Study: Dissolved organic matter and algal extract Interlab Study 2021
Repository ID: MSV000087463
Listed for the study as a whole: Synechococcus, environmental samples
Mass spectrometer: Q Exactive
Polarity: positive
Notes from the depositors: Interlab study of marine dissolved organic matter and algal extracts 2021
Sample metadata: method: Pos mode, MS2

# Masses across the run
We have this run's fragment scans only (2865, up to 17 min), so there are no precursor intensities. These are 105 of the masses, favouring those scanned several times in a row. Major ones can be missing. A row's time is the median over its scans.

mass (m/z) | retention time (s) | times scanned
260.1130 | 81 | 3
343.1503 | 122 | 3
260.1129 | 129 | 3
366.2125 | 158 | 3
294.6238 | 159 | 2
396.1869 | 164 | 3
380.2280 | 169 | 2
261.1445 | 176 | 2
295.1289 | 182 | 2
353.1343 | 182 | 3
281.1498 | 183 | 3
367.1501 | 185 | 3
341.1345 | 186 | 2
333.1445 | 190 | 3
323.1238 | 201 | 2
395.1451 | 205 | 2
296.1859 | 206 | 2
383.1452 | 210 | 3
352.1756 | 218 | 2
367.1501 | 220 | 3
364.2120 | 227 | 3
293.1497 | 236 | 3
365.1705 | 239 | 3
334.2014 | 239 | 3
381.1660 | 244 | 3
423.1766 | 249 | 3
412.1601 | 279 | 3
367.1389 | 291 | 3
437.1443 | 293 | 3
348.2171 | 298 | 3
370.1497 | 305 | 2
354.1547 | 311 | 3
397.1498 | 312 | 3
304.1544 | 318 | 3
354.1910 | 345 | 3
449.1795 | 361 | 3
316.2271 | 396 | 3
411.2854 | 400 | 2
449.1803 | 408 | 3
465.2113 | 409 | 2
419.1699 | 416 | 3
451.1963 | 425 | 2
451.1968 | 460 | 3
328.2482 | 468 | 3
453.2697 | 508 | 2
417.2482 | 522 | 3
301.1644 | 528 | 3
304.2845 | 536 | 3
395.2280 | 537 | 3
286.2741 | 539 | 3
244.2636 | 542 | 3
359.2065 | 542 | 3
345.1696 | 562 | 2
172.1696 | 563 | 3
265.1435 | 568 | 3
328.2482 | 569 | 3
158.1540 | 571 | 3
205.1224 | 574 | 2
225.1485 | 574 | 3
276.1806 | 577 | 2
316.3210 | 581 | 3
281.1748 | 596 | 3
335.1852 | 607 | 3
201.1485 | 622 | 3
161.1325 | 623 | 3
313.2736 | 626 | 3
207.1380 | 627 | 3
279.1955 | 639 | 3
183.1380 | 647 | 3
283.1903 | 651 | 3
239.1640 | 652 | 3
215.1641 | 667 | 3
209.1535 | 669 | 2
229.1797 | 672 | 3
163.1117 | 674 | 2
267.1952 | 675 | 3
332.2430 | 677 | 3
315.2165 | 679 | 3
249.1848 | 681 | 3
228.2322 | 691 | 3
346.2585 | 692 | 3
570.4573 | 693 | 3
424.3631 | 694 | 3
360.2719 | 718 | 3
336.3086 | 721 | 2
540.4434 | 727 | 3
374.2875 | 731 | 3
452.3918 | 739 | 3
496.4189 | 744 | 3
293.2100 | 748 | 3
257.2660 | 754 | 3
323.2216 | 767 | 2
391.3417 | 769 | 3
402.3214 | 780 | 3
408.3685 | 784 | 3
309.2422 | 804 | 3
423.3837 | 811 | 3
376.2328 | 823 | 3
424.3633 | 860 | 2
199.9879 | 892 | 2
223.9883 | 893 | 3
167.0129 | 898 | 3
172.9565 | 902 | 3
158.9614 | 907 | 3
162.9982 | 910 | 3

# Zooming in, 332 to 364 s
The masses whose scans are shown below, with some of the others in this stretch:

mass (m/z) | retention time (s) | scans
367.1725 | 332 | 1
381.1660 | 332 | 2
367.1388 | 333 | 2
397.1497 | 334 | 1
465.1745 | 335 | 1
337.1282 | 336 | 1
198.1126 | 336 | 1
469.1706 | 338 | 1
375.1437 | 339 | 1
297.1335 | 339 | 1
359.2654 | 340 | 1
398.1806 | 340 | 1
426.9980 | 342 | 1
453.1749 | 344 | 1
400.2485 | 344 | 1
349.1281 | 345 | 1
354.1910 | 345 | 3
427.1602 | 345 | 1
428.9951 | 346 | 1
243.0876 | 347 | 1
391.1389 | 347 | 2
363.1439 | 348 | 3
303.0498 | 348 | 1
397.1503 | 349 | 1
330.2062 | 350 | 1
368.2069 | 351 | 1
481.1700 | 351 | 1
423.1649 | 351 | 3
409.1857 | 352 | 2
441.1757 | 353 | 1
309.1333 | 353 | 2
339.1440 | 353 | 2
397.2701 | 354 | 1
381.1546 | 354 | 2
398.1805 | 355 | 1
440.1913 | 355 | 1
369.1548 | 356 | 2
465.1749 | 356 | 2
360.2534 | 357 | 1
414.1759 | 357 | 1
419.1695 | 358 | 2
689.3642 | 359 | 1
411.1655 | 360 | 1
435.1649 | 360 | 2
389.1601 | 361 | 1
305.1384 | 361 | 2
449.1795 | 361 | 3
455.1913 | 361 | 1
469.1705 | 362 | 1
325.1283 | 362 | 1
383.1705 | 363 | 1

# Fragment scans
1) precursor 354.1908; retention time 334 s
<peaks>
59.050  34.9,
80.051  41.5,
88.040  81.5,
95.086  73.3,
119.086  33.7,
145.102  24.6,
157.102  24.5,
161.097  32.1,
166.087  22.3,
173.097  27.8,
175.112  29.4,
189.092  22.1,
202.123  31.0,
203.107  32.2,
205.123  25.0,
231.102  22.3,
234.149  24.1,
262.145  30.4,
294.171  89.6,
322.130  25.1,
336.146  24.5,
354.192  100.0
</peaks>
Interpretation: C18H28NO6+; most likely C18H27NO6 as [M+H]+. No structure assigned. Confidence 0.87.
Fragment ions:
  354.192 C18H28NO6+ (precursor)
  262.145 C15H20NO3+ (C3H8O3 lost)
  205.123 C13H17O2+
  203.107 C13H15O2+
  189.092 C12H13O2+
  175.112 C12H15O+
  173.097 C12H13O+
  166.087 C9H12NO2+
  161.097 C11H13O+
  157.102 C12H13+
  119.086 C9H11+
  95.086 C7H11+
  88.040 C3H6NO2+
  80.051 C5H6N+
  59.050 C3H7O+

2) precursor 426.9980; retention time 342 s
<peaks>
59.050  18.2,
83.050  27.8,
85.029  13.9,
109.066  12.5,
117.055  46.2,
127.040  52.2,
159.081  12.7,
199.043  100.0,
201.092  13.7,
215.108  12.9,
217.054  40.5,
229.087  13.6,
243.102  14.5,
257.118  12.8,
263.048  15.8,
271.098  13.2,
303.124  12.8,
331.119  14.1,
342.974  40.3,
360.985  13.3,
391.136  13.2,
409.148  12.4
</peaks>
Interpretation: Small ions: 159.081 C11H11O+, 127.040 C6H7O3+, 117.055 C5H9O3+, 109.066 C7H9O+, 85.029 C4H5O2+.

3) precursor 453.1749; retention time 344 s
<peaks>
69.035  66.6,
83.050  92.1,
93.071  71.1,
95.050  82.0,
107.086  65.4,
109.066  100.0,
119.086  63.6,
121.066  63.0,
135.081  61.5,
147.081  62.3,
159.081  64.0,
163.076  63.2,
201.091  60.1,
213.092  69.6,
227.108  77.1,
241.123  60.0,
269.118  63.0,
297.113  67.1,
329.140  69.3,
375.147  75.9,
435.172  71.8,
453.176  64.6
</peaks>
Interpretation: C22H29O10+; most likely C22H28O10 as [M+H]+. No structure assigned. Confidence 0.94.
Fragment ions:
  453.176 C22H29O10+ (precursor)
  375.147 C20H23O7+ (C2H6O3 lost)
  329.140 C19H21O5+
  269.118 C17H17O3+
  241.123 C16H17O2+
  227.108 C15H15O2+
  213.092 C14H13O2+
  201.091 C13H13O2+
  163.076 C10H11O2+
  159.081 C11H11O+
  147.081 C10H11O+
  121.066 C8H9O+
  119.086 C9H11+
  109.066 C7H9O+
  107.086 C8H11+
  95.050 C6H7O+
  93.071 C7H9+
  83.050 C5H7O+
  69.035 C4H5O+

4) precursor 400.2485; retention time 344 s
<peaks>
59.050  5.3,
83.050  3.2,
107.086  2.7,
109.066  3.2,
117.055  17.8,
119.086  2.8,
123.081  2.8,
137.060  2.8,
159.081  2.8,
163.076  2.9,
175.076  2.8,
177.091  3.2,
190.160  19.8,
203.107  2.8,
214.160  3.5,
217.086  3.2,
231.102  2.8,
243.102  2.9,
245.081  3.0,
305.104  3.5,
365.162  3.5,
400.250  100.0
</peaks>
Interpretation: Tentative composition C24H34NO4+. Confidence 0.82.
Fragment ions:
  400.250 C24H34NO4+ (precursor)
  243.102 C15H15O3+
  231.102 C14H15O3+
  217.086 C13H13O3+
  214.160 C15H20N+
  203.107 C13H15O2+
  190.160 C13H20N+
  175.076 C11H11O2+
  163.076 C10H11O2+
  159.081 C11H11O+
  137.060 C8H9O2+
  119.086 C9H11+
  117.055 C5H9O3+
  109.066 C7H9O+
  107.086 C8H11+
  83.050 C5H7O+
  59.050 C3H7O+

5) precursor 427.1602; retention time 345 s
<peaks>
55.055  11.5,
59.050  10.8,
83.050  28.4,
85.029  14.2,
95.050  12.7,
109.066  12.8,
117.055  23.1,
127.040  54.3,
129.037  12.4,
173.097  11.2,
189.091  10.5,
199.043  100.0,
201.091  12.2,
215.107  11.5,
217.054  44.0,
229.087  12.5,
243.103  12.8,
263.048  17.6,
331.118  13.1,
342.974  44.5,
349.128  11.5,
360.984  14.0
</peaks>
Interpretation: C20H27O10+; most likely C20H26O10 as [M+H]+. No structure assigned. Confidence 0.88.
Fragment ions:
  243.103 C15H15O3+
  229.087 C14H13O3+
  215.107 C14H15O2+
  201.091 C13H13O2+
  189.091 C12H13O2+
  173.097 C12H13O+
  127.040 C6H7O3+
  117.055 C5H9O3+
  109.066 C7H9O+
  95.050 C6H7O+
  85.029 C4H5O2+
  83.050 C5H7O+
  59.050 C3H7O+
  55.055 C4H7+

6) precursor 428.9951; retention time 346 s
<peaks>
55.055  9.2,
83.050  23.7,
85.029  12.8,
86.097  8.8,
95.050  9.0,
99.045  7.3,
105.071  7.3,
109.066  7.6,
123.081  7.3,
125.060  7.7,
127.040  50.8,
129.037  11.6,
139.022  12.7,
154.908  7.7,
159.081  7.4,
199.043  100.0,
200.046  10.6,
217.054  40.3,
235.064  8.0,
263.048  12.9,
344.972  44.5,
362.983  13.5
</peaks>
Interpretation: Small ions: 127.040 C6H7O3+, 125.060 C7H9O2+, 109.066 C7H9O+, 105.071 C8H9+, 99.045 C5H7O2+, 95.050 C6H7O+, 86.097 C5H12N+, 85.029 C4H5O2+, 83.050 C5H7O+.

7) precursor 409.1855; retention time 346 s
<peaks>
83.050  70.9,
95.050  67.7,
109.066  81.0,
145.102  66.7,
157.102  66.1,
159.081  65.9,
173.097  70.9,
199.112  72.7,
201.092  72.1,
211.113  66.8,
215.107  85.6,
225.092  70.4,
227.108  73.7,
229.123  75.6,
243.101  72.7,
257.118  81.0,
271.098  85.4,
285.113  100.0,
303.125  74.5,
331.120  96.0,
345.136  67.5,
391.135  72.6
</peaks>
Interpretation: C21H29O8+; most likely C21H28O8 as [M+H]+. No structure assigned. Confidence 0.88.
Fragment ions:
  345.136 C19H21O6+
  331.120 C18H19O6+
  303.125 C17H19O5+
  229.123 C15H17O2+
  227.108 C15H15O2+
  215.107 C14H15O2+
  211.113 C15H15O+
  201.092 C13H13O2+
  199.112 C14H15O+
  173.097 C12H13O+
  159.081 C11H11O+
  157.102 C12H13+
  109.066 C7H9O+
  95.050 C6H7O+
  83.050 C5H7O+

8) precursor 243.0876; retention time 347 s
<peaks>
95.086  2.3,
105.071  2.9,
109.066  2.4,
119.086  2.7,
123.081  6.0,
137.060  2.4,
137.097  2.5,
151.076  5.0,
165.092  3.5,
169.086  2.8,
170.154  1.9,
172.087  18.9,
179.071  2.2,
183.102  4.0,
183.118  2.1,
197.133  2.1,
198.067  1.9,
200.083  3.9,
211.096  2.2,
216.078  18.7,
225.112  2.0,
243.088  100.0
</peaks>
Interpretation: [M+H]+ of C12H10N4O2; probably lumichrome, Cc1cc2nc3[nH]c(=O)[nH]c(=O)c3nc2cc1C or a near isomer. Confidence 0.86.
Fragment ions:
  243.088 C12H11N4O2+ (precursor)
  216.078 C11H10N3O2+ (HCN lost)
  200.083 C11H10N3O+ (HNCO lost)
  198.067 C11H8N3O+ (CH3NO lost)
  179.071 C8H9N3O2+•
  172.087 C10H10N3+ (C2HNO2 lost)
  137.060 C8H9O2+
  119.086 C9H11+
  105.071 C8H9+
Ranked candidates for C12H10N4O2 [M+H]+:
  lumichrome, Cc1cc2nc3[nH]c(=O)[nH]c(=O)c3nc2cc1C (35%)
  8,9-dimethyl-1H-pyrimido[5,4-c]cinnoline-2,4-dione, Cc1cc2nnc3c(=O)[nH]c(=O)[nH]c3c2cc1C (7%)
  none of these (58%)

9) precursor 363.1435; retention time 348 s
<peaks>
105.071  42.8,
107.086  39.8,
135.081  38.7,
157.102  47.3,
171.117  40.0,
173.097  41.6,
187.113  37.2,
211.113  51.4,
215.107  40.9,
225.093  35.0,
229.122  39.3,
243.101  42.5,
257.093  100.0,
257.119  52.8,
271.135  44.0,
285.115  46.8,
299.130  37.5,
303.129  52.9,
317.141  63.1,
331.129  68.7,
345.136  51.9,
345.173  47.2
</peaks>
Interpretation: C19H23O7+; most likely C19H22O7 as [M+H]+. No structure assigned. Confidence 0.96.
Fragment ions:
  345.136 C19H21O6+ (H2O lost)
  317.141 C18H21O5+ (CH2O2 lost)
  299.130 C18H19O4+ (CH2O2 + H2O lost)
  285.115 C17H17O4+ (C2H6O3 lost)
  271.135 C17H19O3+ (C2H4O4 lost)
  257.119 C16H17O3+
  225.093 C15H13O2+
  211.113 C15H15O+
  187.113 C13H15O+
  173.097 C12H13O+
  171.117 C13H15+
  157.102 C12H13+
  107.086 C8H11+
  105.071 C8H9+
Ranked candidates for C19H22O7 [M+H]+:
  Nagilactone C, CC(C)c1oc(=O)cc2c1C(O)C1OC(=O)C3(C)C(O)C4OC4C2(C)C13 (14%)
  CC1C(=O)OC2CC34C5OC(=O)C3(OC3OC(=O)C(C)C34C(C)C5C)C21 (4%)
  none of these (82%)

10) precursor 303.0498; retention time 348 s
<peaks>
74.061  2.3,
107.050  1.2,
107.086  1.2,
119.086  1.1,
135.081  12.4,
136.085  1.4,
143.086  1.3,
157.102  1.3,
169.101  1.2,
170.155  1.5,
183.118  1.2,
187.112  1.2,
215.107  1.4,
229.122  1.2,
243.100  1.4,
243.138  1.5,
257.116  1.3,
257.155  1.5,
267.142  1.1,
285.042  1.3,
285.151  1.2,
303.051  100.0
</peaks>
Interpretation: Mass differences fit H2O to 285.042. Small ions: 119.086 C9H11+, 107.050 C7H7O+.

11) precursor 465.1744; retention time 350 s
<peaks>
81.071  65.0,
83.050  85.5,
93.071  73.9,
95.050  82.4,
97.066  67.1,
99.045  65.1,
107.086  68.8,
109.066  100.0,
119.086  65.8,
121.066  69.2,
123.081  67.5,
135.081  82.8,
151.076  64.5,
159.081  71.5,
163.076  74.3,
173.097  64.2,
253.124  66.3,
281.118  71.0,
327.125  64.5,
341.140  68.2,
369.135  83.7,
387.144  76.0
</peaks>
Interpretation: C23H29O10+; most likely C23H28O10 as [M+H]+. No structure assigned. Confidence 0.82.
Fragment ions:
  369.135 C21H21O6+
  341.140 C20H21O5+
  327.125 C19H19O5+
  253.124 C17H17O2+
  173.097 C12H13O+
  163.076 C10H11O2+
  159.081 C11H11O+
  151.076 C9H11O2+
  121.066 C8H9O+
  119.086 C9H11+
  109.066 C7H9O+
  107.086 C8H11+
  99.045 C5H7O2+
  97.066 C6H9O+
  95.050 C6H7O+
  93.071 C7H9+
  83.050 C5H7O+
  81.071 C6H9+

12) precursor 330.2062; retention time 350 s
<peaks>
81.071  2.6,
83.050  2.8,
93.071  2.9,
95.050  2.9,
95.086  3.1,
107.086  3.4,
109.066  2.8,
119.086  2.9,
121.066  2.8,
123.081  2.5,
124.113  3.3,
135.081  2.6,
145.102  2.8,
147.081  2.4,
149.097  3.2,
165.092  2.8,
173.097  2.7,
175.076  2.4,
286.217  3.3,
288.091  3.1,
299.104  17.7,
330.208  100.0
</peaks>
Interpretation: Tentative composition C20H28NO3+. Confidence 0.82.
Fragment ions:
  330.208 C20H28NO3+ (precursor)
  175.076 C11H11O2+
  173.097 C12H13O+
  165.092 C10H13O2+
  149.097 C10H13O+
  147.081 C10H11O+
  121.066 C8H9O+
  119.086 C9H11+
  109.066 C7H9O+
  107.086 C8H11+
  95.086 C7H11+
  95.050 C6H7O+
  93.071 C7H9+
  83.050 C5H7O+
  81.071 C6H9+

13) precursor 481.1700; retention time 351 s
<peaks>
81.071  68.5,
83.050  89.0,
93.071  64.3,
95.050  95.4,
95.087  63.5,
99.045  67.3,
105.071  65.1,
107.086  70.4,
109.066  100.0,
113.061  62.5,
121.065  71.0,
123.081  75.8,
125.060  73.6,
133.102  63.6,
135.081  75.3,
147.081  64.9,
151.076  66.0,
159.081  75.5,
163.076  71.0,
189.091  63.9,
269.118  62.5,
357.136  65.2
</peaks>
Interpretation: Level 4: C23H28O11 | [M+H]+.
Fragment ions:
  357.136 C20H21O6+
  269.118 C17H17O3+
  189.091 C12H13O2+
  163.076 C10H11O2+
  159.081 C11H11O+
  151.076 C9H11O2+
  147.081 C10H11O+
  125.060 C7H9O2+
  121.065 C8H9O+
  113.061 C6H9O2+
  109.066 C7H9O+
  107.086 C8H11+
  105.071 C8H9+
  99.045 C5H7O2+
  95.087 C7H11+
  95.050 C6H7O+
  93.071 C7H9+
  83.050 C5H7O+
  81.071 C6H9+

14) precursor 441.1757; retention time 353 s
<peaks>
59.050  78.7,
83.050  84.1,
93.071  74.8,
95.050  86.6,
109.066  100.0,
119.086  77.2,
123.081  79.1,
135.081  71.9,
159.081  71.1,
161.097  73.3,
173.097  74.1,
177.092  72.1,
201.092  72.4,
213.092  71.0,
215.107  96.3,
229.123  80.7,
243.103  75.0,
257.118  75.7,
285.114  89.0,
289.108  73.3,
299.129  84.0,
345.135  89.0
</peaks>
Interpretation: C21H29O10+; most likely C21H28O10 as [M+H]+. No structure assigned. Confidence 0.88.
Fragment ions:
  345.135 C19H21O6+
  299.129 C18H19O4+
  289.108 C16H17O5+
  243.103 C15H15O3+
  229.123 C15H17O2+
  215.107 C14H15O2+
  213.092 C14H13O2+
  201.092 C13H13O2+
  177.092 C11H13O2+
  173.097 C12H13O+
  161.097 C11H13O+
  159.081 C11H11O+
  119.086 C9H11+
  109.066 C7H9O+
  95.050 C6H7O+
  93.071 C7H9+
  83.050 C5H7O+
  59.050 C3H7O+

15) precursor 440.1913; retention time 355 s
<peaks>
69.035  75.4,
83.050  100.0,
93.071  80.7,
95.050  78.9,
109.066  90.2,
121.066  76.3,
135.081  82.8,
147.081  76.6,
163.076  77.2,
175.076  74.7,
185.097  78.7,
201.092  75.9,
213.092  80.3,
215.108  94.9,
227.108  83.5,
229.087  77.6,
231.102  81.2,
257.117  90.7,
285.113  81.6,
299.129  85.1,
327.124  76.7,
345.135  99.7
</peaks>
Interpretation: C21H30NO9+; most likely C21H26O9 as [M+NH4]+. No structure assigned. Confidence 0.98.
Fragment ions:
  345.135 C19H21O6+
  299.129 C18H19O4+
  229.087 C14H13O3+
  227.108 C15H15O2+
  215.108 C14H15O2+
  213.092 C14H13O2+
  201.092 C13H13O2+
  185.097 C13H13O+
  175.076 C11H11O2+
  163.076 C10H11O2+
  147.081 C10H11O+
  121.066 C8H9O+
  109.066 C7H9O+
  95.050 C6H7O+
  93.071 C7H9+
  83.050 C5H7O+
  69.035 C4H5O+

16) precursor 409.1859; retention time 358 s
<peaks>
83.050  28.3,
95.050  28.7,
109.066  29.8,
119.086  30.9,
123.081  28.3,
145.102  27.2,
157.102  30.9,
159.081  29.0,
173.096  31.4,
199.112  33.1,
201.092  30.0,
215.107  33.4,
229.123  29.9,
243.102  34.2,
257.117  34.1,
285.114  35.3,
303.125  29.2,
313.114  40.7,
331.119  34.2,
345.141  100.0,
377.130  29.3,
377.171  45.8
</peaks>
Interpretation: C21H29O8+; most likely C21H28O8 as [M+H]+. No structure assigned. Confidence 0.81.
Fragment ions:
  331.119 C18H19O6+
  303.125 C17H19O5+
  243.102 C15H15O3+
  229.123 C15H17O2+
  215.107 C14H15O2+
  201.092 C13H13O2+
  199.112 C14H15O+
  173.096 C12H13O+
  159.081 C11H11O+
  157.102 C12H13+
  119.086 C9H11+
  109.066 C7H9O+
  95.050 C6H7O+
  83.050 C5H7O+

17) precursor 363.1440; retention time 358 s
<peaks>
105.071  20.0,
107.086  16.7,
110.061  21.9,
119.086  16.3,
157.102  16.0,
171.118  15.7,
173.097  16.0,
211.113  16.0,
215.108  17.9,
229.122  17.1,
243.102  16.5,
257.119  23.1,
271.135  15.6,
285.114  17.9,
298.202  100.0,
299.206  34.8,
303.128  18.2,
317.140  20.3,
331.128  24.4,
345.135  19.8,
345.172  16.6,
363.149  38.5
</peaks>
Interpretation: C19H23O7+; most likely C19H22O7 as [M+H]+. No structure assigned. Confidence 0.94.
Fragment ions:
  363.149 C19H23O7+ (precursor)
  345.135 C19H21O6+ (H2O lost)
  317.140 C18H21O5+ (CH2O2 lost)
  285.114 C17H17O4+ (C2H6O3 lost)
  271.135 C17H19O3+ (C2H4O4 lost)
  257.119 C16H17O3+
  215.108 C14H15O2+
  211.113 C15H15O+
  173.097 C12H13O+
  171.118 C13H15+
  157.102 C12H13+
  119.086 C9H11+
  107.086 C8H11+
  105.071 C8H9+
Ranked candidates for C19H22O7 [M+H]+:
  Nagilactone C, CC(C)c1oc(=O)cc2c1C(O)C1OC(=O)C3(C)C(O)C4OC4C2(C)C13 (14%)
  none of these (86%)

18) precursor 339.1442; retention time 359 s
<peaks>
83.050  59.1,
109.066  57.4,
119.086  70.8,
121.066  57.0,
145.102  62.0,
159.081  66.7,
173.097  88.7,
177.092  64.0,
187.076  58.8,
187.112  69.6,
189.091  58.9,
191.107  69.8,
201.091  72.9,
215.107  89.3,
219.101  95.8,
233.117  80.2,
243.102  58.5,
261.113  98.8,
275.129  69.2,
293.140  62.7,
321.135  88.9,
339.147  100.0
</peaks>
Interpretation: Ion formula C17H23O7+; adduct and structure open. Confidence 1.00.
Fragment ions:
  339.147 C17H23O7+ (precursor)
  321.135 C17H21O6+ (H2O lost)
  293.140 C16H21O5+ (CH2O2 lost)
  275.129 C16H19O4+ (CH2O2 + H2O lost)
  261.113 C15H17O4+ (C2H6O3 lost)
  243.102 C15H15O3+
  215.107 C14H15O2+
  191.107 C12H15O2+
  189.091 C12H13O2+
  187.112 C13H15O+
  187.076 C12H11O2+
  177.092 C11H13O2+
  173.097 C12H13O+
  159.081 C11H11O+
  121.066 C8H9O+
  119.086 C9H11+
  109.066 C7H9O+
  83.050 C5H7O+

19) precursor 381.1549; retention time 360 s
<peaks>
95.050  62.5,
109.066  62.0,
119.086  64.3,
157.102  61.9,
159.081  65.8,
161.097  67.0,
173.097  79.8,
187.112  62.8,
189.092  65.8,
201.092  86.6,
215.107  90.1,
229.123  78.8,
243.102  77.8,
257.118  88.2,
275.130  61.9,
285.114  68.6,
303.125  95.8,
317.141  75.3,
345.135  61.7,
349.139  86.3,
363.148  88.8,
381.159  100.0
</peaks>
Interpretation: C19H25O8+; most likely C19H24O8 as [M+H]+. No structure assigned. Confidence 0.94.
Fragment ions:
  381.159 C19H25O8+ (precursor)
  345.135 C19H21O6+ (2 H2O lost)
  317.141 C18H21O5+ (CH2O2 + H2O lost)
  303.125 C17H19O5+ (C2H6O3 lost)
  285.114 C17H17O4+
  275.130 C16H19O4+
  243.102 C15H15O3+
  215.107 C14H15O2+
  201.092 C13H13O2+
  189.092 C12H13O2+
  187.112 C13H15O+
  173.097 C12H13O+
  161.097 C11H13O+
  159.081 C11H11O+
  157.102 C12H13+
  119.086 C9H11+
  109.066 C7H9O+
  95.050 C6H7O+

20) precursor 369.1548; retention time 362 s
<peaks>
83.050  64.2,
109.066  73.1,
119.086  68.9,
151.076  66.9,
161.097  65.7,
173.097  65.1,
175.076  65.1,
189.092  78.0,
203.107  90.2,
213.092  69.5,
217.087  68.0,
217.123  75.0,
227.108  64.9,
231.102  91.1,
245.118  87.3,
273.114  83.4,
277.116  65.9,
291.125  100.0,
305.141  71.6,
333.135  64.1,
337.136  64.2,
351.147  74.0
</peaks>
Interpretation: C18H25O8+; most likely C18H24O8 as [M+H]+. No structure assigned. Confidence 0.95.
Fragment ions:
  351.147 C18H23O7+ (H2O lost)
  333.135 C18H21O6+ (2 H2O lost)
  305.141 C17H21O5+ (CH2O2 + H2O lost)
  291.125 C16H19O5+ (C2H6O3 lost)
  273.114 C16H17O4+
  231.102 C14H15O3+
  227.108 C15H15O2+
  217.087 C13H13O3+
  203.107 C13H15O2+
  189.092 C12H13O2+
  175.076 C11H11O2+
  173.097 C12H13O+
  161.097 C11H13O+
  151.076 C9H11O2+
  119.086 C9H11+
  109.066 C7H9O+
  83.050 C5H7O+

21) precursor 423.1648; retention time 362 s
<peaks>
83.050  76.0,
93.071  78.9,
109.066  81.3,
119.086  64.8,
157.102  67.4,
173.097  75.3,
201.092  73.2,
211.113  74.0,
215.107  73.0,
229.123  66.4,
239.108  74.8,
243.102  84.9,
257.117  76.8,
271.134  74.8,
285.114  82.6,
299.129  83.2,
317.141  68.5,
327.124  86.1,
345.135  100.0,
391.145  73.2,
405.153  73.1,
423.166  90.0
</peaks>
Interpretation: Ion formula C21H27O9+; adduct and structure open. Confidence 1.00.
Fragment ions:
  423.166 C21H27O9+ (precursor)
  345.135 C19H21O6+ (C2H6O3 lost)
  317.141 C18H21O5+
  299.129 C18H19O4+
  285.114 C17H17O4+
  271.134 C17H19O3+
  239.108 C16H15O2+
  229.123 C15H17O2+
  215.107 C14H15O2+
  211.113 C15H15O+
  201.092 C13H13O2+
  173.097 C12H13O+
  157.102 C12H13+
  119.086 C9H11+
  109.066 C7H9O+
  93.071 C7H9+
  83.050 C5H7O+

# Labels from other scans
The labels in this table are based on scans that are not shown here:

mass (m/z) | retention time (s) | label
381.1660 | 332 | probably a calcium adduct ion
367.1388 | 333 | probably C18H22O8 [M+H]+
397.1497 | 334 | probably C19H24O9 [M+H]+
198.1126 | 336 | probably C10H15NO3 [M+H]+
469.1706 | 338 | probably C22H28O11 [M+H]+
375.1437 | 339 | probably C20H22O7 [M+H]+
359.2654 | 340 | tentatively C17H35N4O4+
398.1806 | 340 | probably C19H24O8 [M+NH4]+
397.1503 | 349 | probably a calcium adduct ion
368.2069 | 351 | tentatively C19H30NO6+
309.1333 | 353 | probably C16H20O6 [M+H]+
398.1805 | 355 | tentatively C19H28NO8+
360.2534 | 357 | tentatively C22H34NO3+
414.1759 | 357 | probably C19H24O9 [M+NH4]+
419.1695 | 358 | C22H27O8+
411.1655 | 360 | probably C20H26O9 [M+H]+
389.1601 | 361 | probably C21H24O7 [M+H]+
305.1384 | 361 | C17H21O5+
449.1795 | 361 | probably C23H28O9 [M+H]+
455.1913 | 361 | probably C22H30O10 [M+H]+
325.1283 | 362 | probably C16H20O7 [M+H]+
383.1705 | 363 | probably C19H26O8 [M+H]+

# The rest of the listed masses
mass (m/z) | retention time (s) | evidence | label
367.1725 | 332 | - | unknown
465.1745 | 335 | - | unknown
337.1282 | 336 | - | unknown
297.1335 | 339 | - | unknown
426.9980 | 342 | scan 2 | unknown
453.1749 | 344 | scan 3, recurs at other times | probably C22H28O10 [M+H]+ (perhaps background, or a peak's tail)
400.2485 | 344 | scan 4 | tentatively C24H34NO4+
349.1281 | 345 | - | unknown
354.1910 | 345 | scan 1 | probably C18H27NO6 [M+H]+
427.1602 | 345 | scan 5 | probably C20H26O10 [M+H]+
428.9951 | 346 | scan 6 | unknown
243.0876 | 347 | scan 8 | likely lumichrome or an isomer, C12H10N4O2 [M+H]+
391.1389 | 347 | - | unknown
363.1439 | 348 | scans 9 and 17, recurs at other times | probably C19H22O7 [M+H]+ (perhaps background, or a peak's tail)
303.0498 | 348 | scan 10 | unknown
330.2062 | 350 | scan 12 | tentatively C20H28NO3+
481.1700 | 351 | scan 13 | probably C23H28O11 [M+H]+
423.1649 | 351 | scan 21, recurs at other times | C21H27O9+ (perhaps background, or a peak's tail)
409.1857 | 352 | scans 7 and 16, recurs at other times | probably C21H28O8 [M+H]+ (perhaps background, or a peak's tail)
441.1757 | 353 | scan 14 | probably C21H28O10 [M+H]+
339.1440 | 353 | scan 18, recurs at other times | C17H23O7+ (perhaps background, or a peak's tail)
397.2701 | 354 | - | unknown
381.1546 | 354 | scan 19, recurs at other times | probably C19H24O8 [M+H]+ (perhaps background, or a peak's tail)
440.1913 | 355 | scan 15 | probably C21H26O9 [M+NH4]+
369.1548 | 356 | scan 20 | probably C18H24O8 [M+H]+
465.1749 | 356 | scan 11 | probably C23H28O10 [M+H]+
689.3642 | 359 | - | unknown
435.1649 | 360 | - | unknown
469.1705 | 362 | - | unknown